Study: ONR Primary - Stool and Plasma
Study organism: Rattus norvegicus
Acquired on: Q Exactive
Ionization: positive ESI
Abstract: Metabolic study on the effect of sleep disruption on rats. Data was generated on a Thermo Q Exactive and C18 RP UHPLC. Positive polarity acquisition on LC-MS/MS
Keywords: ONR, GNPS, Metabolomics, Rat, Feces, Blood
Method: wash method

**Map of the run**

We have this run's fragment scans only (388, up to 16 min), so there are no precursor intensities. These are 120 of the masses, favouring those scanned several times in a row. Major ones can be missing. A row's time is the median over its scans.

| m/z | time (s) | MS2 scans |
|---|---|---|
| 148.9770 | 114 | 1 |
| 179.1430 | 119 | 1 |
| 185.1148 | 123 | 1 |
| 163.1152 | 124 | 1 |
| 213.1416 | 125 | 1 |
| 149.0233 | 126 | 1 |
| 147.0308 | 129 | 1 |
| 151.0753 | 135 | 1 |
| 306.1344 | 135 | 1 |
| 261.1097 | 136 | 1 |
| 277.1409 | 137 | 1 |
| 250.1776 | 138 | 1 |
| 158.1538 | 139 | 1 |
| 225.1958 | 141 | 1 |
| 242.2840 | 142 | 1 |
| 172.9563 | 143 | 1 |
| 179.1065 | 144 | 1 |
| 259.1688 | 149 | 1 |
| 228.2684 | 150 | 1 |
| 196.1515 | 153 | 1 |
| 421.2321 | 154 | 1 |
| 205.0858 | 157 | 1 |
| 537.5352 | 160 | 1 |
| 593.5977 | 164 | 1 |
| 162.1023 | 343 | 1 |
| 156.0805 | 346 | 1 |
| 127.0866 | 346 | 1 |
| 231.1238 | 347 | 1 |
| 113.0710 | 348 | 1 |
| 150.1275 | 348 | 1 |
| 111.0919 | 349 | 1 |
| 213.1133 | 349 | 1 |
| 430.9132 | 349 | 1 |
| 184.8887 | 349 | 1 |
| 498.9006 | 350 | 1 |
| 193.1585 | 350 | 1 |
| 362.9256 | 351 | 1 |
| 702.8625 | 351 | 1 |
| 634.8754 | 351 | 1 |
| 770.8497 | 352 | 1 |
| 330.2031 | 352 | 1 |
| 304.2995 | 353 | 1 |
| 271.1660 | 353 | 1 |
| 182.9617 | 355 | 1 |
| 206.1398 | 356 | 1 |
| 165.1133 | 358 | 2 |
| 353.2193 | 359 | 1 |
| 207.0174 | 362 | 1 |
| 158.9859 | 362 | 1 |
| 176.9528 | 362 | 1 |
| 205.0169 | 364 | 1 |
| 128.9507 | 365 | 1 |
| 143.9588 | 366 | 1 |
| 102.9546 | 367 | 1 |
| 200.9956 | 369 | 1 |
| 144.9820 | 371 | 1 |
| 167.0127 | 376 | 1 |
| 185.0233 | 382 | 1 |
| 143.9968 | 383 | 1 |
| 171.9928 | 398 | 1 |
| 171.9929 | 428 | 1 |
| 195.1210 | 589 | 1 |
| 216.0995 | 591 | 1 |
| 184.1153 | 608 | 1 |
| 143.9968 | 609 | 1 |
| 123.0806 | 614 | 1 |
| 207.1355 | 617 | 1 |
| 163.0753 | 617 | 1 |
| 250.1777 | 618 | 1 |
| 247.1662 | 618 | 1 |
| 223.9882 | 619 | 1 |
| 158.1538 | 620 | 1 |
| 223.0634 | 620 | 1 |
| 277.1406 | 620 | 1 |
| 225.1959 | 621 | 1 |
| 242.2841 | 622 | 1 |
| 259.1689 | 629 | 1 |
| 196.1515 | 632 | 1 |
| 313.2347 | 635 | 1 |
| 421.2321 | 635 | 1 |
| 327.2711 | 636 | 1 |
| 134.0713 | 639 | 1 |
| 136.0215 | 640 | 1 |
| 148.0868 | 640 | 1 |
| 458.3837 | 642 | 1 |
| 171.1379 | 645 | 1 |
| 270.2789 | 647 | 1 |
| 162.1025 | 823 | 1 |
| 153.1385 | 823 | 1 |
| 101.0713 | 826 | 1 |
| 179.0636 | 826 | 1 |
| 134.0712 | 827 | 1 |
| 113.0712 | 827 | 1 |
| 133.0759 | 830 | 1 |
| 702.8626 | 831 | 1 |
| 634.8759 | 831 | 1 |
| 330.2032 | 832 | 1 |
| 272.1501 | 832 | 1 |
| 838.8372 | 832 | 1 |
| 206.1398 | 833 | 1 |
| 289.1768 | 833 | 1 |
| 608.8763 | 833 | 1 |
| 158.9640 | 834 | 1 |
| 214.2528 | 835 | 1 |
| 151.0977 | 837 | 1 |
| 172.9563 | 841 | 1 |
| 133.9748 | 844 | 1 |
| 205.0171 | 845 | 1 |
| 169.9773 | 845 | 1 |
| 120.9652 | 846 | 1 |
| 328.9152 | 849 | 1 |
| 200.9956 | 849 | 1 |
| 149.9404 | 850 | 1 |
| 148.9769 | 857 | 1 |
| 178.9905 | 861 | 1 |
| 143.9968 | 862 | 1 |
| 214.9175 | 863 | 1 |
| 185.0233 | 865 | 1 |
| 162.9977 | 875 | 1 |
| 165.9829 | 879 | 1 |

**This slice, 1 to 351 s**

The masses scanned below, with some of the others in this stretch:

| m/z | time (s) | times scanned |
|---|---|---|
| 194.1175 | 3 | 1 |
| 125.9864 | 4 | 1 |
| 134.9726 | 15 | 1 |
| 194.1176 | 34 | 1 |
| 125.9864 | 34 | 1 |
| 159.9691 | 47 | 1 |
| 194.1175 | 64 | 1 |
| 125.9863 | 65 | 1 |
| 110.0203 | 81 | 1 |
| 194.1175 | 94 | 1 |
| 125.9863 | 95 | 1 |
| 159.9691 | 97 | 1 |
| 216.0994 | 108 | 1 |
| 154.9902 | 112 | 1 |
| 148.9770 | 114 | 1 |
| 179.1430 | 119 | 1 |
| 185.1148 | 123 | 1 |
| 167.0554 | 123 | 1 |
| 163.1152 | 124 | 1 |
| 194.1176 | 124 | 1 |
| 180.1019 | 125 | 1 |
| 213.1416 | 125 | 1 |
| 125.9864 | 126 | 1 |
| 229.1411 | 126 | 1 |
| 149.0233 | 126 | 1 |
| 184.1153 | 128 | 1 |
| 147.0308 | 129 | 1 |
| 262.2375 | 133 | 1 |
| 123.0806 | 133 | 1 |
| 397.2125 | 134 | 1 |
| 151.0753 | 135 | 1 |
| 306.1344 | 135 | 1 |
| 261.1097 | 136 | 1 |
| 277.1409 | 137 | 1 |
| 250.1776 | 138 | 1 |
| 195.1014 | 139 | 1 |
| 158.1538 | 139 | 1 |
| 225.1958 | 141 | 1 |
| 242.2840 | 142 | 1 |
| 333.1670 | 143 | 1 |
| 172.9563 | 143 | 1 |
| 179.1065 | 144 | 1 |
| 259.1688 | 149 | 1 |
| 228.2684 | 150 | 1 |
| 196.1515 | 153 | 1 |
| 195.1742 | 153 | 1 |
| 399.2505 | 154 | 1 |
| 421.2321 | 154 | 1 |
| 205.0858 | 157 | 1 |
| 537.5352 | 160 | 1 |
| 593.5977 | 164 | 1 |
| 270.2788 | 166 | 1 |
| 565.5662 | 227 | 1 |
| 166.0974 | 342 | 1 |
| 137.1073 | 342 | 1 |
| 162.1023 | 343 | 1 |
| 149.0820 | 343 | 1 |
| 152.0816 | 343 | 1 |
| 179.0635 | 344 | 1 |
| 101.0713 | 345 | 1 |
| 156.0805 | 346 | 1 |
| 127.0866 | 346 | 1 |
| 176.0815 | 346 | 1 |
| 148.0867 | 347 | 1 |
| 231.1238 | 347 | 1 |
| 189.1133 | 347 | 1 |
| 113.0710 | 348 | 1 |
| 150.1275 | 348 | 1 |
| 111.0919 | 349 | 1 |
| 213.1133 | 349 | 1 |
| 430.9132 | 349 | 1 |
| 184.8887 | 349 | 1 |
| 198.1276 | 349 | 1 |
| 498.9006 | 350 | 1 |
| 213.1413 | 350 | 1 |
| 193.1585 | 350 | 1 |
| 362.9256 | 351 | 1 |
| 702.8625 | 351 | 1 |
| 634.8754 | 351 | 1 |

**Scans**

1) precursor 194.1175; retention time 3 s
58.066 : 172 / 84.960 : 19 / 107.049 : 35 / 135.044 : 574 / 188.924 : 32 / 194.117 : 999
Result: Neutral losses: C3H9N to 135.044. [M]+ of C11H16NO2; a weak lead is (4-carboxyphenyl)methyl-trimethylazanium, C[N+](C)(C)Cc1ccc(C(=O)O)cc1 or something close to it.
Structure candidates for C11H16NO2 [M]+, most likely first: (4-carboxyphenyl)methyl-trimethylazanium, C[N+](C)(C)Cc1ccc(C(=O)O)cc1 (0.35); (3-carboxyphenyl)methyl-trimethylazanium, C[N+](C)(C)Cc1cccc(C(=O)O)c1 (0.06); not listed (0.59)

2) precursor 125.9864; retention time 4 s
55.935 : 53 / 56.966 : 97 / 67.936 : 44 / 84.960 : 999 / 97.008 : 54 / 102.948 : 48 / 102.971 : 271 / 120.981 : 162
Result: Reads as inorganic or metal-containing ion.

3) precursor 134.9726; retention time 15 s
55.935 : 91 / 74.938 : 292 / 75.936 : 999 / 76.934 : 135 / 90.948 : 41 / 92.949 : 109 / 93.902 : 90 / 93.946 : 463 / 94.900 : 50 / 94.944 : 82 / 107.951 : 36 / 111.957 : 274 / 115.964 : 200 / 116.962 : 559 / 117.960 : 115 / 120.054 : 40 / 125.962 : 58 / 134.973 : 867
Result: Reads as inorganic or metal-containing ion.

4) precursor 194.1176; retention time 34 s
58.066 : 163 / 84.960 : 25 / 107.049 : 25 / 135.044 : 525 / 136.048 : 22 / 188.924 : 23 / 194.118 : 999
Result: Neutral losses: C3H9N to 135.044. [M]+ of C11H16NO2; a weak lead is (4-carboxyphenyl)methyl-trimethylazanium, C[N+](C)(C)Cc1ccc(C(=O)O)cc1 or something close to it.
Structure candidates for C11H16NO2 [M]+, most likely first: (4-carboxyphenyl)methyl-trimethylazanium, C[N+](C)(C)Cc1ccc(C(=O)O)cc1 (0.35); (3-carboxyphenyl)methyl-trimethylazanium, C[N+](C)(C)Cc1cccc(C(=O)O)c1 (0.06); not listed (0.59)

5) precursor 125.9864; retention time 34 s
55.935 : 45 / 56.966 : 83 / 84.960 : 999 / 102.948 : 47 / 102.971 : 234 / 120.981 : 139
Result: Reads as calcium adduct ion (CaC3H4NO2+).

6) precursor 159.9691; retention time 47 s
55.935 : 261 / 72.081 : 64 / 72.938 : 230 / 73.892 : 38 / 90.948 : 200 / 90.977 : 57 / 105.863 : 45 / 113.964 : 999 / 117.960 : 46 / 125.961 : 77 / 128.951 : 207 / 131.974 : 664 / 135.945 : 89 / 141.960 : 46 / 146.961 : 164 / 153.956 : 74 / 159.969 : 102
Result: Reads as inorganic or metal-containing ion.

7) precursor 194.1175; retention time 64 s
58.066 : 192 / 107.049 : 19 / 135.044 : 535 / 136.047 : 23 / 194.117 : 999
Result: Neutral losses: C3H9N to 135.044. [M]+ of C11H16NO2; a weak lead is (4-carboxyphenyl)methyl-trimethylazanium, C[N+](C)(C)Cc1ccc(C(=O)O)cc1 or something close to it.
Structure candidates for C11H16NO2 [M]+, most likely first: (4-carboxyphenyl)methyl-trimethylazanium, C[N+](C)(C)Cc1ccc(C(=O)O)cc1 (0.35); (3-carboxyphenyl)methyl-trimethylazanium, C[N+](C)(C)Cc1cccc(C(=O)O)c1 (0.06); not listed (0.59)

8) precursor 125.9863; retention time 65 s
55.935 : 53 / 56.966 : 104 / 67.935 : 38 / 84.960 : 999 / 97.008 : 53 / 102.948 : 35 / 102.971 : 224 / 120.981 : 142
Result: Reads as calcium adduct ion (CaC3H4NO2+).

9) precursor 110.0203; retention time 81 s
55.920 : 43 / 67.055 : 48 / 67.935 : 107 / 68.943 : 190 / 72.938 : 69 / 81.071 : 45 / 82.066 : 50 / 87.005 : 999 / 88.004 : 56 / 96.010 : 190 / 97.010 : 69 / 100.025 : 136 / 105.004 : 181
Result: Reads as inorganic or metal-containing ion. A better scan would help confirm this.

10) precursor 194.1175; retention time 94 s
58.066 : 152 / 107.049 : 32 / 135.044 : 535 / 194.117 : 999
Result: Neutral losses: C3H9N to 135.044. [M]+ of C11H16NO2; a weak lead is (4-carboxyphenyl)methyl-trimethylazanium, C[N+](C)(C)Cc1ccc(C(=O)O)cc1 or something close to it.
Structure candidates for C11H16NO2 [M]+, most likely first: (4-carboxyphenyl)methyl-trimethylazanium, C[N+](C)(C)Cc1ccc(C(=O)O)cc1 (0.35); (3-carboxyphenyl)methyl-trimethylazanium, C[N+](C)(C)Cc1cccc(C(=O)O)c1 (0.06); not listed (0.59)

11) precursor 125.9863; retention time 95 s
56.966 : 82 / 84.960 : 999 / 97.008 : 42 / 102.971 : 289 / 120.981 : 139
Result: Reads as calcium adduct ion (CaC3H4NO2+).

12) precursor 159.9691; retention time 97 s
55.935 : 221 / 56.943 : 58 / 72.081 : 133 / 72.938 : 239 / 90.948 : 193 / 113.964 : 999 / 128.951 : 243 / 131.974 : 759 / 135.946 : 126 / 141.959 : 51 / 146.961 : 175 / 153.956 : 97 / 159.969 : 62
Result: Reads as inorganic or metal-containing ion.

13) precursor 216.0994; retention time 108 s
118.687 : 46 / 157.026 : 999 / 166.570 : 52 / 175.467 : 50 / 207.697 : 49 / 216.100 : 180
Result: Neutral losses: C3H9N to 157.026. Ion C11H15NNaO2+, likely [M+Na]+ of C11H15NO2; structure open. A better scan would help confirm this.

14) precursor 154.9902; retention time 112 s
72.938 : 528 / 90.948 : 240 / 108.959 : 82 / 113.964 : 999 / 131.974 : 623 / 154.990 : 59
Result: Reads as inorganic or metal-containing ion.

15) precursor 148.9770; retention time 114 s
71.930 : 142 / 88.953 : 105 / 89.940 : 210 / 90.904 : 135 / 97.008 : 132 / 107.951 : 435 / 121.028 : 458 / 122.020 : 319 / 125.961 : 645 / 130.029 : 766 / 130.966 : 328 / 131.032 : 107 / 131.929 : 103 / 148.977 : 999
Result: Reads as inorganic or metal-containing ion.

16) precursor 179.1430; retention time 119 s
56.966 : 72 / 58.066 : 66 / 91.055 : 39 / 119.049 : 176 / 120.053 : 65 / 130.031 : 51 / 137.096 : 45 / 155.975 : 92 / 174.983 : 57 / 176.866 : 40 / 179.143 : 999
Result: Neutral losses: C3H6 to 137.096. Best ion formula, uncertain: C12H19O+. A better scan would help confirm this.

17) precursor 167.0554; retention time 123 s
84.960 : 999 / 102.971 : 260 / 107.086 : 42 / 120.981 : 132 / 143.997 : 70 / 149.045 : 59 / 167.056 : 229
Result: Best ion formula, uncertain: C6H7N4O2+. A better scan would help confirm this. Some main peaks are unassigned, so the spectrum may be mixed.

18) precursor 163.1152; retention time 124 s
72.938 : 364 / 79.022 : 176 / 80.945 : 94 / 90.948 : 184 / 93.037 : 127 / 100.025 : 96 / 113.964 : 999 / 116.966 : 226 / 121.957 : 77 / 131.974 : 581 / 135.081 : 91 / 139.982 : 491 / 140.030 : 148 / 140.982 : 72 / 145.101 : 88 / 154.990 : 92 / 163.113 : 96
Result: Best ion formula, uncertain: C8H19OS+. The call may need more than this one scan. Some main peaks are unassigned, so the spectrum may be mixed.

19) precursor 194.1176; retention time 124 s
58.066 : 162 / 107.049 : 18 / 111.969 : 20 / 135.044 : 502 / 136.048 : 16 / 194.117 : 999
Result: Neutral losses: C3H9N to 135.044. [M]+ of C11H16NO2; a weak lead is (4-carboxyphenyl)methyl-trimethylazanium, C[N+](C)(C)Cc1ccc(C(=O)O)cc1 or something close to it.
Structure candidates for C11H16NO2 [M]+, most likely first: (4-carboxyphenyl)methyl-trimethylazanium, C[N+](C)(C)Cc1ccc(C(=O)O)cc1 (0.35); (3-carboxyphenyl)methyl-trimethylazanium, C[N+](C)(C)Cc1cccc(C(=O)O)c1 (0.06); not listed (0.59)

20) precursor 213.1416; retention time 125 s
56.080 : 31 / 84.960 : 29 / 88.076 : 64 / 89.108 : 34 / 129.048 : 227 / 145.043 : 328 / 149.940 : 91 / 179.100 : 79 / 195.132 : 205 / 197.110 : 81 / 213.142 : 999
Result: Neutral losses: H2O to 195.132. No formula scored well. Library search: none.

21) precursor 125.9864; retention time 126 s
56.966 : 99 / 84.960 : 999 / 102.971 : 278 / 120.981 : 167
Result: Reads as calcium adduct ion (CaC3H4NO2+).

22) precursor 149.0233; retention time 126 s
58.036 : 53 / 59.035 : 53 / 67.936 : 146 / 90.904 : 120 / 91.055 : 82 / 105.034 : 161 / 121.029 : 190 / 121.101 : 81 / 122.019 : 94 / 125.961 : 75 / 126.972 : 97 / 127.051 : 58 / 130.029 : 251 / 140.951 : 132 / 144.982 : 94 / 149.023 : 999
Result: Neutral losses: CO to 121.029, CO2 to 105.034. The ion is C8H5O3+. A better scan would help confirm this.

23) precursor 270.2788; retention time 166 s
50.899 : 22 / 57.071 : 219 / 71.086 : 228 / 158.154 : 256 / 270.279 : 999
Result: Ion C17H36NO+, likely [M+H]+ of C17H35NO; structure open.
Structure candidates for C17H35NO [M+H]+, most likely first: N,N-bis(2-ethylhexyl)formamide, CCCCC(CC)CN(C=O)CC(CC)CCCC (0.15); N,N-dioctylformamide, CCCCCCCCN(C=O)CCCCCCCC (0.06); N-octylnonanamide, CCCCCCCCNC(=O)CCCCCCCC (0.04); not listed (0.75)

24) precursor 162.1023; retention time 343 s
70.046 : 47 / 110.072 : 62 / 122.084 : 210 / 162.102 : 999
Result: Ion C9H12N3+, likely [M+H]+ of C9H11N3; structure open.

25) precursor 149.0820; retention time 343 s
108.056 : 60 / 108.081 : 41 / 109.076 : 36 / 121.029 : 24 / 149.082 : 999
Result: The ion is C7H9N4+.

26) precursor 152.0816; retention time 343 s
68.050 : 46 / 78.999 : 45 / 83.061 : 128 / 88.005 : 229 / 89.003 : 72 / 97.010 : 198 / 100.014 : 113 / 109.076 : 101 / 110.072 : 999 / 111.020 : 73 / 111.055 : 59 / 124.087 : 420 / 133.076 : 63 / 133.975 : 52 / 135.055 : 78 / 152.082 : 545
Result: The ion is C7H10N3O+.

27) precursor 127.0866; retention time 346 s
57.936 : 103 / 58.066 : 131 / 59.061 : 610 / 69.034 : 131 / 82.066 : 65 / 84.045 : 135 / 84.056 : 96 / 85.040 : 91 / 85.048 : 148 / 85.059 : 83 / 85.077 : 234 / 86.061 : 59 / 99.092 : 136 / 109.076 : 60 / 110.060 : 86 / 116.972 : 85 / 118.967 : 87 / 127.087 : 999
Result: The ion is C6H11N2O+.

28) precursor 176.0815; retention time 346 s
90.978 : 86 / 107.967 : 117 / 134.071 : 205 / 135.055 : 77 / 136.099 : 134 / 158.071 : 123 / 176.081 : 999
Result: Neutral losses: H2O to 158.071, C2H2O to 134.071. Best ion formula, uncertain: C9H10N3O+.

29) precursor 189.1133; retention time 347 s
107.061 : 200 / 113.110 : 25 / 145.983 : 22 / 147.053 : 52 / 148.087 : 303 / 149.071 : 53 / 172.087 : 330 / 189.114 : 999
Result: The ion is C10H13N4+.

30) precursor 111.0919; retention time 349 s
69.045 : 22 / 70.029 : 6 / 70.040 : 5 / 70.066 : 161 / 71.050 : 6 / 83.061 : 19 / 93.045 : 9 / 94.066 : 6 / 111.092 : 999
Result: The ion is C6H11N2+.

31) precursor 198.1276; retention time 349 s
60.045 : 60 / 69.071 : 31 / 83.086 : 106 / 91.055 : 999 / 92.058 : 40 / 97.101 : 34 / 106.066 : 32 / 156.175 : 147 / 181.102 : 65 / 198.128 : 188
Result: The ion is C14H16N+. Likely class: Benzene and substituted derivatives.

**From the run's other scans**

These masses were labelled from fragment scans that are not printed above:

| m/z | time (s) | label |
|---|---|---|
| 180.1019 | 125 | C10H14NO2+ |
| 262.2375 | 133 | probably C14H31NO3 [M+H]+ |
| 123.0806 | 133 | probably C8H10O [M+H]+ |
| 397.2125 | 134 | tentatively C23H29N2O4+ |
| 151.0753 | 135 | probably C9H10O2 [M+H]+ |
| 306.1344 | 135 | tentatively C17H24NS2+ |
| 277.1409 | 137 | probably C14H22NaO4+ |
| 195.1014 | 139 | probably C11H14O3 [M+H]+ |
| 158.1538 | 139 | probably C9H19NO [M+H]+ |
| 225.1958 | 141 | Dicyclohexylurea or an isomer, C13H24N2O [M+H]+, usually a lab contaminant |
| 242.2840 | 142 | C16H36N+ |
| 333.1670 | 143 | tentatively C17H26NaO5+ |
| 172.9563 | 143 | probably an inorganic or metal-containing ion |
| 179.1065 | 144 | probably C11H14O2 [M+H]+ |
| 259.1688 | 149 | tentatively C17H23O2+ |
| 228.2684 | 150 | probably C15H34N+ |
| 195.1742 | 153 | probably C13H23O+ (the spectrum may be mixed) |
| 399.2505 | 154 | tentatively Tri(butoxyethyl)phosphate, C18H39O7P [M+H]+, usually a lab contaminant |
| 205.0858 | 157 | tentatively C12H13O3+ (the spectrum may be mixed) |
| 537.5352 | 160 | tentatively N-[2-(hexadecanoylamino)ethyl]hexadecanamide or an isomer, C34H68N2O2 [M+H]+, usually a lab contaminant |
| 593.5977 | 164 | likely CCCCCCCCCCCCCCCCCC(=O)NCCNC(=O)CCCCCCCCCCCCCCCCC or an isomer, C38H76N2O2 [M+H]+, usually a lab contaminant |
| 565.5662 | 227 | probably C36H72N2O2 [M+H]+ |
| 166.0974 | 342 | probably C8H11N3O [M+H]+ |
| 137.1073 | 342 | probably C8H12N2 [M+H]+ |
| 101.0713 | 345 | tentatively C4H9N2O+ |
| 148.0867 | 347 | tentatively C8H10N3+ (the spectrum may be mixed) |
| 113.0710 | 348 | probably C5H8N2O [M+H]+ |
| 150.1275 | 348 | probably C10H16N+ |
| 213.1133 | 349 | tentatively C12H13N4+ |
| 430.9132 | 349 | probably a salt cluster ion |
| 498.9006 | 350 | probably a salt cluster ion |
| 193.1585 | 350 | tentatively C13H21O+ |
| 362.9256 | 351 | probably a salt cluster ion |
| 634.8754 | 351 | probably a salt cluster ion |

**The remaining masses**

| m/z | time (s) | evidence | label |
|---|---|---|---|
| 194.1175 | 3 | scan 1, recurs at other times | tentatively (4-carboxyphenyl)methyl-trimethylazanium or an isomer, C11H16NO2 [M]+, usually a lab contaminant (perhaps background, or a peak's tail) |
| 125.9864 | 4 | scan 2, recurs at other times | probably an inorganic or metal-containing ion (perhaps background, or a peak's tail) |
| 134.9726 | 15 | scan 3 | probably an inorganic or metal-containing ion |
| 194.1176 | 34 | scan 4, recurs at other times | tentatively (4-carboxyphenyl)methyl-trimethylazanium or an isomer, C11H16NO2 [M]+, usually a lab contaminant (perhaps background, or a peak's tail) |
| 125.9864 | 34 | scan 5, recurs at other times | probably a calcium adduct ion (perhaps background, or a peak's tail) |
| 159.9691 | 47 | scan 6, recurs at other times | probably an inorganic or metal-containing ion (perhaps background, or a peak's tail) |
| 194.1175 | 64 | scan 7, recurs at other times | tentatively (4-carboxyphenyl)methyl-trimethylazanium or an isomer, C11H16NO2 [M]+, usually a lab contaminant (perhaps background, or a peak's tail) |
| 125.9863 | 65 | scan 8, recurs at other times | probably a calcium adduct ion (perhaps background, or a peak's tail) |
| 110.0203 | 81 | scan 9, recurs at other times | probably an inorganic or metal-containing ion (perhaps background, or a peak's tail) |
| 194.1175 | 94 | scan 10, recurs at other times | tentatively (4-carboxyphenyl)methyl-trimethylazanium or an isomer, C11H16NO2 [M]+, usually a lab contaminant (perhaps background, or a peak's tail) |
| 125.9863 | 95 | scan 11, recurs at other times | probably a calcium adduct ion (perhaps background, or a peak's tail) |
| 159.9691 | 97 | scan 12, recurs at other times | probably an inorganic or metal-containing ion (perhaps background, or a peak's tail) |
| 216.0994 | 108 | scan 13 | probably C11H15NO2 [M+Na]+ |
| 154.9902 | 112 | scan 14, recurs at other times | probably an inorganic or metal-containing ion (perhaps background, or a peak's tail) |
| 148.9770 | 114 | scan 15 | probably an inorganic or metal-containing ion |
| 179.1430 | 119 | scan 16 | tentatively C12H19O+ |
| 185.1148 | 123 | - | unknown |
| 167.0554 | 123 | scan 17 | tentatively C6H7N4O2+ (the spectrum may be mixed) |
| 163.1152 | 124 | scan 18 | tentatively C8H19OS+ (the spectrum may be mixed) |
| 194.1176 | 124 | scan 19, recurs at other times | tentatively (4-carboxyphenyl)methyl-trimethylazanium or an isomer, C11H16NO2 [M]+, usually a lab contaminant (perhaps background, or a peak's tail) |
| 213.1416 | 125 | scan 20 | unknown |
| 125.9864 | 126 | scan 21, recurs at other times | probably a calcium adduct ion (perhaps background, or a peak's tail) |
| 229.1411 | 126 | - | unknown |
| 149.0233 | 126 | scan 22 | probably C8H5O3+ |
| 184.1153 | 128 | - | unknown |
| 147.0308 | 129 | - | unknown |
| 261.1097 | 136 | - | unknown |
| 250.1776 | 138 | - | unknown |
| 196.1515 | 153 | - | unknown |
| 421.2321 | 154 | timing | probably [M+Na]+ of the molecule that gives 399.2505 (tentatively Tri(butoxyethyl)phosphate), usually a lab contaminant |
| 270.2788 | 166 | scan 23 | probably C17H35NO [M+H]+ |
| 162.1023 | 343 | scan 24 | probably C9H11N3 [M+H]+ |
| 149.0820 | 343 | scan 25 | C7H9N4+ |
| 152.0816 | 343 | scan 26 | C7H10N3O+ |
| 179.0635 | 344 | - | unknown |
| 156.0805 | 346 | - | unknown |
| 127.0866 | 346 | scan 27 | C6H11N2O+ |
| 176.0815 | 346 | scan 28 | tentatively C9H10N3O+ |
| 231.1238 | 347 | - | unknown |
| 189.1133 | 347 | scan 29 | C10H13N4+ |
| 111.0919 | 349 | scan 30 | C6H11N2+ |
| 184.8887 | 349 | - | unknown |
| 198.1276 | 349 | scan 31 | C14H16N+ |
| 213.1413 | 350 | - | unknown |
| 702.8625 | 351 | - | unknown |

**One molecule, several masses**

- At 154 s, 2 masses probably come from one molecule, tentatively Tri(butoxyethyl)phosphate (C18H39O7P), usually a lab contaminant: 399.2505 [M+H]+ and 421.2321 [M+Na]+.